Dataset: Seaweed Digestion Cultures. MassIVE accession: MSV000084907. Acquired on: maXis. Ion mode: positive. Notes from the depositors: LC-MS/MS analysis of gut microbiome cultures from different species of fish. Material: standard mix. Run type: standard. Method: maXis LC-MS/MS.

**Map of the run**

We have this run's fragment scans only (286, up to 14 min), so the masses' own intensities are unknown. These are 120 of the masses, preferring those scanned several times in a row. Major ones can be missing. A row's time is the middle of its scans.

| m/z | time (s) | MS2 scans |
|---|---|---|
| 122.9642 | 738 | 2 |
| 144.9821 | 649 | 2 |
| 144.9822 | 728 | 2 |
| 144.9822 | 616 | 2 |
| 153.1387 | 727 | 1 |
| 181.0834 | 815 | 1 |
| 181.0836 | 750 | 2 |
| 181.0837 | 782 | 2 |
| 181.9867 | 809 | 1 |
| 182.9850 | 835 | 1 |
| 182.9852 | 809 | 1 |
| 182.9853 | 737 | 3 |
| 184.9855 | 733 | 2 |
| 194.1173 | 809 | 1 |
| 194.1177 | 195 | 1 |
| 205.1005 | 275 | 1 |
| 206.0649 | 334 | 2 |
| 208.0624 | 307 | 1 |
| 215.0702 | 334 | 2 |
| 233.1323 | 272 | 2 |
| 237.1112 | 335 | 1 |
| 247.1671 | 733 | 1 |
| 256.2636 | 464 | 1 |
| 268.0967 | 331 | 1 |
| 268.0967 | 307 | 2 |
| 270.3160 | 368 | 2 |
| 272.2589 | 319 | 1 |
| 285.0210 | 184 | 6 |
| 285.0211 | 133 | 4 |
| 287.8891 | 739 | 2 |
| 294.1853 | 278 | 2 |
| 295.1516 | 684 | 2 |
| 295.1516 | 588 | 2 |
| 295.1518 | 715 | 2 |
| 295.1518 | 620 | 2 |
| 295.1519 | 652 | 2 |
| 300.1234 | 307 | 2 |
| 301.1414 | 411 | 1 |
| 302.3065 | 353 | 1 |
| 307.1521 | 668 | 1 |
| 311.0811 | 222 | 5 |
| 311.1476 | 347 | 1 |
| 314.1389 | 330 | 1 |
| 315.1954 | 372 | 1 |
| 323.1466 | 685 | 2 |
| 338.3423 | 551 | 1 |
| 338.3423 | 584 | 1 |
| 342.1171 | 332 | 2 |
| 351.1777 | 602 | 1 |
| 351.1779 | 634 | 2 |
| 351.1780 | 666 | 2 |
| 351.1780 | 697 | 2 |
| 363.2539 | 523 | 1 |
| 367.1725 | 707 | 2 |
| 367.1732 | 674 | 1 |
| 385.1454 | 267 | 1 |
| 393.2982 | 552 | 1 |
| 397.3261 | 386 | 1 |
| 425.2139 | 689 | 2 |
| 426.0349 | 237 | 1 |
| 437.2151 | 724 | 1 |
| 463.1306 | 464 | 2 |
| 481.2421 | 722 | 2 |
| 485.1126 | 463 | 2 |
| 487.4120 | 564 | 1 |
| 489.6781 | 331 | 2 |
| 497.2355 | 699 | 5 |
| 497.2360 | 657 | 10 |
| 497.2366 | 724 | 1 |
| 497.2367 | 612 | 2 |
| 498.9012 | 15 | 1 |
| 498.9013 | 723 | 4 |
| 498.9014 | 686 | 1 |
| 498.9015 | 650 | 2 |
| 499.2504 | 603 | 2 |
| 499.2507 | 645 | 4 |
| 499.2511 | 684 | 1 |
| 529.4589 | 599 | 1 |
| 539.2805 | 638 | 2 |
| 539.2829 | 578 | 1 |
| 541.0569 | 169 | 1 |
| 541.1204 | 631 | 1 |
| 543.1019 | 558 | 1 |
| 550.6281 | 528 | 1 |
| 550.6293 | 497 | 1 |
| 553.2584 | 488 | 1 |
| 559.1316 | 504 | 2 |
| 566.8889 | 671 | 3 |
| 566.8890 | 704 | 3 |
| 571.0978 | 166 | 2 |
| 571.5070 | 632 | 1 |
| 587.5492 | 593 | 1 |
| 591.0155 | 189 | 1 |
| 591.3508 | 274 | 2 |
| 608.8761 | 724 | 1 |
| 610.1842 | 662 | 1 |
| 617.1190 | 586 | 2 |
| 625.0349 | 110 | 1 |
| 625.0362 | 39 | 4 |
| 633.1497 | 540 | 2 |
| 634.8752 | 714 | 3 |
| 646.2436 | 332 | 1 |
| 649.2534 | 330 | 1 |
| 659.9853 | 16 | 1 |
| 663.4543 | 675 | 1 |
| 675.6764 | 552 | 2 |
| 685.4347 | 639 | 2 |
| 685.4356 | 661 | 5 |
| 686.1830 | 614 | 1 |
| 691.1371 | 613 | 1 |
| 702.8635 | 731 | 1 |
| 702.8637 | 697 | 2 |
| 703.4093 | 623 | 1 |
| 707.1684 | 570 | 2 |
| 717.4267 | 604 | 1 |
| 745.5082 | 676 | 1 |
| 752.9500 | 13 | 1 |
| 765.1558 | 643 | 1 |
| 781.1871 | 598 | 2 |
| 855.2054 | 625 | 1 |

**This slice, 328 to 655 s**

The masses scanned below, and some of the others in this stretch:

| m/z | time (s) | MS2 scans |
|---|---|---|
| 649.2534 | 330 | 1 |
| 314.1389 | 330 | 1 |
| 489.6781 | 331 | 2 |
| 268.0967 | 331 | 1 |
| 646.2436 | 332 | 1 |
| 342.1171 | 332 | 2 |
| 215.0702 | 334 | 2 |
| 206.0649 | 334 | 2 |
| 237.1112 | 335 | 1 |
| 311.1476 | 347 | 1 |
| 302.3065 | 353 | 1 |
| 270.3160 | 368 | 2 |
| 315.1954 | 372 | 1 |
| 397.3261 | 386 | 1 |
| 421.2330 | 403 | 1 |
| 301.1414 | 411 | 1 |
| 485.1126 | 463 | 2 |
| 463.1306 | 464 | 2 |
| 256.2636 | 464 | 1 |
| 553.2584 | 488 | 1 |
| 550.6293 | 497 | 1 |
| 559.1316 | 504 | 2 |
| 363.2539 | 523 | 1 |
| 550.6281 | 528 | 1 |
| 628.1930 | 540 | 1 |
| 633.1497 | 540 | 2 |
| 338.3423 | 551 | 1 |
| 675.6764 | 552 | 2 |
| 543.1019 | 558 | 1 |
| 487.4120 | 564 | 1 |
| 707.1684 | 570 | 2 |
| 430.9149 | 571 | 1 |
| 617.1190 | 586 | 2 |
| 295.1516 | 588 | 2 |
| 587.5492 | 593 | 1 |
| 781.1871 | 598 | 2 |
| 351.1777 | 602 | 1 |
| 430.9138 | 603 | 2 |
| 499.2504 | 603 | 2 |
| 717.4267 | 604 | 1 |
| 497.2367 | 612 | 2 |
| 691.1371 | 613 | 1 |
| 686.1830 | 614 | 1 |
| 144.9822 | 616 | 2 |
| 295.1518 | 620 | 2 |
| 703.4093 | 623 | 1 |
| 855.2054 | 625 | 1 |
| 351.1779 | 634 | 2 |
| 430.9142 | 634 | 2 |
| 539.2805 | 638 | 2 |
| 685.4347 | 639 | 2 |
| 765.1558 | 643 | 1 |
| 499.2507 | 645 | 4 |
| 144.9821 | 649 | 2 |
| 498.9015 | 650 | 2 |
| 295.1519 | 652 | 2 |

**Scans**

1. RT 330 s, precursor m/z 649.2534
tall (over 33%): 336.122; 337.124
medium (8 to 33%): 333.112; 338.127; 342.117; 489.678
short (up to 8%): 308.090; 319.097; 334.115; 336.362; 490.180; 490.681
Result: Ion formula C36H38N2NaO8+; adduct and structure open. Confidence 0.91.
Peak assignments:
- 342.117: C13H21NNaO8+
- 337.124: C24H17O2+
- 336.122: C18H19NNaO4+
- 333.112: C21H17O4+

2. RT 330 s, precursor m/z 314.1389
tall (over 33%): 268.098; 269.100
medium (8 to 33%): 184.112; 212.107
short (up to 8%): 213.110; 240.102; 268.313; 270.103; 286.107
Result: [M+H]+ of C18H19NO4, probably Coumarin 314, CCOC(=O)c1cc2cc3c4c(c2oc1=O)CCCN4CCC3. Confidence 0.87.
Ranked candidates for C18H19NO4 [M+H]+:
- Coumarin 314, CCOC(=O)c1cc2cc3c4c(c2oc1=O)CCCN4CCC3 (0.87)
- none of these (0.13)
Peak assignments:
- 286.107: C16H16NO4+ (loss of C2H4)
- 268.098: C16H14NO3+ (loss of C2H6O)
- 212.107: C14H14NO+ (loss of C4H6O3)
- 184.112: C13H14N+ (loss of C5H6O4)

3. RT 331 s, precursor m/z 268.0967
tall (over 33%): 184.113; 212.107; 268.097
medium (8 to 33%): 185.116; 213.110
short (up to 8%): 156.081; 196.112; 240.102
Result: Ion formula C16H14NO3+; adduct and structure open. Possibly formed in the source. Confidence 0.99.
Peak assignments:
- 268.097: C16H14NO3+ (precursor)
- 212.107: C14H14NO+ (loss of C2O2)
- 196.112: C14H14N+ (loss of C2O3)
- 184.113: C13H14N+ (loss of C3O3)

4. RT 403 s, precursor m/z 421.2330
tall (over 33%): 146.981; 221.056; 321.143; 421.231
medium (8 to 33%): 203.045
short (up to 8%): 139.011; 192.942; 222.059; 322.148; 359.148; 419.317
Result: Ion C18H39NaO7P+, likely [M+Na]+ of C18H39O7P; structure open. Confidence 1.00.
Ranked candidates for C18H39O7P [M+Na]+:
- Tri(butoxyethyl)phosphate, CCCCOCCOP(=O)(OCCOCCCC)OCCOCCCC (0.17)
- none of these (0.83)
Peak assignments:
- 421.231: C18H39NaO7P+ (precursor)
- 221.056: C6H15NaO5P+
- 203.045: C6H13NaO4P+
- 146.981: C2H5NaO4P+

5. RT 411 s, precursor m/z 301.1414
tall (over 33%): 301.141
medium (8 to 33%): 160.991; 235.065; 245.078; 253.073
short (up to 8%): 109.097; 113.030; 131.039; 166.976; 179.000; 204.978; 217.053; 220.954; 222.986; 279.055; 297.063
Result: Ion C16H22NaO4+, likely [M+Na]+ of C16H22O4; structure open.

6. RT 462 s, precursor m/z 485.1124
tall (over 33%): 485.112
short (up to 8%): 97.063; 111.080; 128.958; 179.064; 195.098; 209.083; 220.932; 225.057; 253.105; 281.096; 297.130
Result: Ion formula C23H21F3N2NaO3S+; adduct and structure open. This ion alone may not settle the call. Confidence 0.90.
Peak assignments:
- 485.112: C23H21F3N2NaO3S+ (precursor)
- 195.098: C12H13F2+
- 128.958: C3F2NaS+
- 111.080: C7H11O+
- 97.063: C4H10NaO+

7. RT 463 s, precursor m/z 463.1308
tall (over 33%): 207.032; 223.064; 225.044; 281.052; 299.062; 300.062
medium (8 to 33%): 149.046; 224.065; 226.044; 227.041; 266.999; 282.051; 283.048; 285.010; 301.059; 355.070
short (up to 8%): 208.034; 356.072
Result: Fragments with one fitting formula: 149.046 C6H5N4O+. Formula: undetermined. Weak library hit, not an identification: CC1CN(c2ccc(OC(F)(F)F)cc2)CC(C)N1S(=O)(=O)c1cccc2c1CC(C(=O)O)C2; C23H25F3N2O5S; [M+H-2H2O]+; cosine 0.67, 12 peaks.

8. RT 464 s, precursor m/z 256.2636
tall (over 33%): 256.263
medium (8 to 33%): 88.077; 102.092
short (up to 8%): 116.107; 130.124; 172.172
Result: Ion C16H34NO+, likely [M+H]+ of C16H33NO; structure open. Confidence 0.97.
Peak assignments:
- 256.263: C16H34NO+ (precursor)
- 116.107: C6H14NO+ (loss of C10H20)
- 102.092: C5H12NO+ (loss of C11H22)
- 88.077: C4H10NO+ (loss of C12H24)

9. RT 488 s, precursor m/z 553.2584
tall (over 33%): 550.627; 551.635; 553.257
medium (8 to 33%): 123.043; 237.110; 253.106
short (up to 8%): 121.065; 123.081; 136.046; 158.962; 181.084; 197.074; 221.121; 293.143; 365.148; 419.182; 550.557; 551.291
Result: Fragments with one fitting formula: 123.081 C8H11O+, 121.065 C8H9O+. Formula: undetermined. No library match.

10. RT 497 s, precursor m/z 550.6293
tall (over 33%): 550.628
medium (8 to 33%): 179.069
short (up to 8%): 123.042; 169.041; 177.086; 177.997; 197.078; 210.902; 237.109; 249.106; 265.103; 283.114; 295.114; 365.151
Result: Tentative composition C38H80N+.

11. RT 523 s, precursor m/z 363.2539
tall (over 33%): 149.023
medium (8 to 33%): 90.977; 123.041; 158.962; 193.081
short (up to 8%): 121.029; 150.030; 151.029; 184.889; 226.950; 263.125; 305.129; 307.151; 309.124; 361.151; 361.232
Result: [M+H]+ of C22H34O4; a weak lead is Diheptyl phthalate, CCCCCCCOC(=O)c1ccccc1C(=O)OCCCCCCC or something close to it. Confidence 0.54.
Peak assignments:
- 149.023: C8H5O3+
- 121.029: C7H5O2+

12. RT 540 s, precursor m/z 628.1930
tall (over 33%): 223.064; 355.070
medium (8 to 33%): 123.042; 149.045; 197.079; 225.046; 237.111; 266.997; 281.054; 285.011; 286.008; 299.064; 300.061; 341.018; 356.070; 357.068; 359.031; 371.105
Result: Fragments with one fitting formula: 149.045 C5H9O5+. Formula: undetermined. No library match.

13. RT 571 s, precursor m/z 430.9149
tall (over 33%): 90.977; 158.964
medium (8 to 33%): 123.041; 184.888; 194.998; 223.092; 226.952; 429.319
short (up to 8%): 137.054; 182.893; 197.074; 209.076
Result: Likely salt cluster ion. Confidence 0.84.

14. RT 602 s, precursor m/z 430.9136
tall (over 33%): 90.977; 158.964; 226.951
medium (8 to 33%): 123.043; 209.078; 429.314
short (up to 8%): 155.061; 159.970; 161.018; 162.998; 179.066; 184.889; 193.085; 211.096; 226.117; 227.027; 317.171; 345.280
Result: Likely salt cluster ion. Confidence 0.84.

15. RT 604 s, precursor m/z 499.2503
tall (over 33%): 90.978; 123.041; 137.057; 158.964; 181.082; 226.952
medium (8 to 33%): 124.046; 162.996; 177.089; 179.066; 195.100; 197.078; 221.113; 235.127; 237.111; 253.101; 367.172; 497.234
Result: Tentative composition C23H40NaO10+.

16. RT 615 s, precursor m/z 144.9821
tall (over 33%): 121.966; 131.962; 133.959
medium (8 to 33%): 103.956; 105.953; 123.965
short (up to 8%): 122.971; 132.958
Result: Likely inorganic or metal-containing ion. Confidence 0.80.

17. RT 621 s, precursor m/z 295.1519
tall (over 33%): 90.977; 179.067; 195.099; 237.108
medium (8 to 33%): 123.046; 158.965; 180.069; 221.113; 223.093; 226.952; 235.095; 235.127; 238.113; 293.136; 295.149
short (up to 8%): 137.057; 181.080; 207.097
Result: Tentative composition C14H24NaO5+. This scan alone may not settle the call.

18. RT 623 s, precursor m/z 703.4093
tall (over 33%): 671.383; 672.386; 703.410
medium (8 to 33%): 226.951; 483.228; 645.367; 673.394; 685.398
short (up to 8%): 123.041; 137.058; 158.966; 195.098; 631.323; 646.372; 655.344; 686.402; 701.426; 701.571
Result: Mass differences fit H2O to 685.398, CH4O to 671.383. Formula: undetermined. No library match.

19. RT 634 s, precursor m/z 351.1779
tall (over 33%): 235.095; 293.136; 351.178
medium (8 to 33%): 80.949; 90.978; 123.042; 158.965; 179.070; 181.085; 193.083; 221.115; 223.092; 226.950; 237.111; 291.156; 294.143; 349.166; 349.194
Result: Ion C17H28NaO6+, likely [M+Na]+ of C17H28O6; structure open. Confidence 0.82.
Peak assignments:
- 351.178: C17H28NaO6+ (precursor)
- 293.136: C14H22NaO5+ (loss of C3H6O)
- 235.095: C11H16NaO4+ (loss of C6H12O2)
- 221.115: C11H18NaO3+ (loss of C6H10O3)
- 193.083: C9H14NaO3+ (loss of C8H14O3)
- 181.085: C8H14NaO3+ (loss of C9H14O3)
- 179.070: C10H11O3+

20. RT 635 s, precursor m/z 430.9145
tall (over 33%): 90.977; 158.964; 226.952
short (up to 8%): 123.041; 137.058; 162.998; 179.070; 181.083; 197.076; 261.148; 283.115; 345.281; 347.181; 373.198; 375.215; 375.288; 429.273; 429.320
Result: Likely salt cluster ion. Confidence 0.80.

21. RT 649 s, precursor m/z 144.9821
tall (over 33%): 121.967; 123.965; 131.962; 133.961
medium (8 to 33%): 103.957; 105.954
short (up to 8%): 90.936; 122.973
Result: Likely inorganic or metal-containing ion. Confidence 0.80.

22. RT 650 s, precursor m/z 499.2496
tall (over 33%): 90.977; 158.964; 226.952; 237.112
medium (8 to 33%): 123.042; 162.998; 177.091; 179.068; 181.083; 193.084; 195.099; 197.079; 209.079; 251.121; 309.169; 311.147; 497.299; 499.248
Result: Tentative composition C23H40NaO10+. Much of the strong signal is not assigned to this ion.

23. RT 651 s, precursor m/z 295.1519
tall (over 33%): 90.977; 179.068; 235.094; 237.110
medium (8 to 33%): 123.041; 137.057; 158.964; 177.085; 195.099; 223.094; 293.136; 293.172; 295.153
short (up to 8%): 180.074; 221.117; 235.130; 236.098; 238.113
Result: Tentative composition C14H24NaO5+. Confidence 0.80.
Ranked candidates for C14H24O5 [M+Na]+:
- 1,2-bis[(4S)-2,2-dimethyl-1,3-dioxolan-4-yl]but-3-en-2-ol, C=CC(O)(CC1COC(C)(C)O1)C1COC(C)(C)O1 (0.16)
- none of these (0.84)
Peak assignments:
- 295.153: C14H24NaO5+ (precursor)
- 235.094: C11H16NaO4+ (loss of C3H8O)
- 223.094: C10H16NaO4+ (loss of C4H8O)
- 221.117: C13H17O3+
- 195.099: C9H16NaO3+ (loss of C5H8O2)
- 179.068: C8H12NaO3+ (loss of C6H12O2)
- 137.057: C6H10NaO2+ (loss of C8H14O3)

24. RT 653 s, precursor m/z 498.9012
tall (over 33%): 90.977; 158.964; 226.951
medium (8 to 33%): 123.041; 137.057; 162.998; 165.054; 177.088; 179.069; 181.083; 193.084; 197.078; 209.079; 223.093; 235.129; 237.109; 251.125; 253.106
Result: Likely salt cluster ion. Confidence 0.64.

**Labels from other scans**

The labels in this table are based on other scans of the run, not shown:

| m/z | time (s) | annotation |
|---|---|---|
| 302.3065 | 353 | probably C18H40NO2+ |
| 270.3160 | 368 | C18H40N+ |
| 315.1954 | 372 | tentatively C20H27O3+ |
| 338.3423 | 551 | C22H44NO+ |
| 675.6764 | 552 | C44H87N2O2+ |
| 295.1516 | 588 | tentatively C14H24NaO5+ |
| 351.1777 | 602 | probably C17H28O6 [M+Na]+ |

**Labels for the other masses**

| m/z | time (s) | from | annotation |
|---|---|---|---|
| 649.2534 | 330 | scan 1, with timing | probably [2M+Na]+ of the molecule that gives 314.1389 (likely Coumarin 314), usually a lab contaminant |
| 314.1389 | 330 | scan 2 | likely Coumarin 314, C18H19NO4 [M+H]+, usually a lab contaminant |
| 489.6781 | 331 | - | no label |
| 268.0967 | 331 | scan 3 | C16H14NO3+ |
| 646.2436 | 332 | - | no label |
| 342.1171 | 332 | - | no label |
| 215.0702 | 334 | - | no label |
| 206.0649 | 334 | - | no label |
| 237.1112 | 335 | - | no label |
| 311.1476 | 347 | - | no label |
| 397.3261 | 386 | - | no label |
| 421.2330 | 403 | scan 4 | probably C18H39O7P [M+Na]+ |
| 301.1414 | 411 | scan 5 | probably C16H22O4 [M+Na]+ |
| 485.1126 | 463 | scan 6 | probably C23H21F3N2NaO3S+ |
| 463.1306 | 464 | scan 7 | no label |
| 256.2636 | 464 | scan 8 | probably C16H33NO [M+H]+ |
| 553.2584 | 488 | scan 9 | no label |
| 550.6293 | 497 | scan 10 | tentatively C38H80N+ |
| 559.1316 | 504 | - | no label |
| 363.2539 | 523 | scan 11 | tentatively Diheptyl phthalate or an isomer, C22H34O4 [M+H]+, usually a lab contaminant |
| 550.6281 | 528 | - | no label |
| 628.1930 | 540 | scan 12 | no label |
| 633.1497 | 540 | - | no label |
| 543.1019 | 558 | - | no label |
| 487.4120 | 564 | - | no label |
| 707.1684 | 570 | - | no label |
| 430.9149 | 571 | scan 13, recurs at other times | probably a salt cluster ion (perhaps background, or a peak's tail) |
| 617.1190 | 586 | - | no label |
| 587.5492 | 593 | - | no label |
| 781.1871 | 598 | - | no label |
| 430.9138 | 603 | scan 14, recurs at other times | probably a salt cluster ion (perhaps background, or a peak's tail) |
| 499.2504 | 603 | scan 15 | tentatively C23H40NaO10+ |
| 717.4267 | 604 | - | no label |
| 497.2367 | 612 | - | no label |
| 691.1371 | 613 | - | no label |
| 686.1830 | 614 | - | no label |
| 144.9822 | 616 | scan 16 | probably an inorganic or metal-containing ion |
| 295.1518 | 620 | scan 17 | tentatively C14H24NaO5+ |
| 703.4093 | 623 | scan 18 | no label |
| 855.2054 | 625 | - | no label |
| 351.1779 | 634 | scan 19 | probably C17H28O6 [M+Na]+ |
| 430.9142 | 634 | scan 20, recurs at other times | probably a salt cluster ion (perhaps background, or a peak's tail) |
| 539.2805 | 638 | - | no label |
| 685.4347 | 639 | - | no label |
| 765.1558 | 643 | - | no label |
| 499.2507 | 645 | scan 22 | tentatively C23H40NaO10+ (the spectrum may be mixed) |
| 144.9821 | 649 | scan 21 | probably an inorganic or metal-containing ion |
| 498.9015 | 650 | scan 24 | probably a salt cluster ion |
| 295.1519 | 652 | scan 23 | tentatively C14H24NaO5+ |

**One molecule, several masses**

- At 330 s, 2 masses probably come from one molecule, likely Coumarin 314 (C18H19NO4), usually a lab contaminant: 314.1389 [M+H]+ and 649.2534 [2M+Na]+.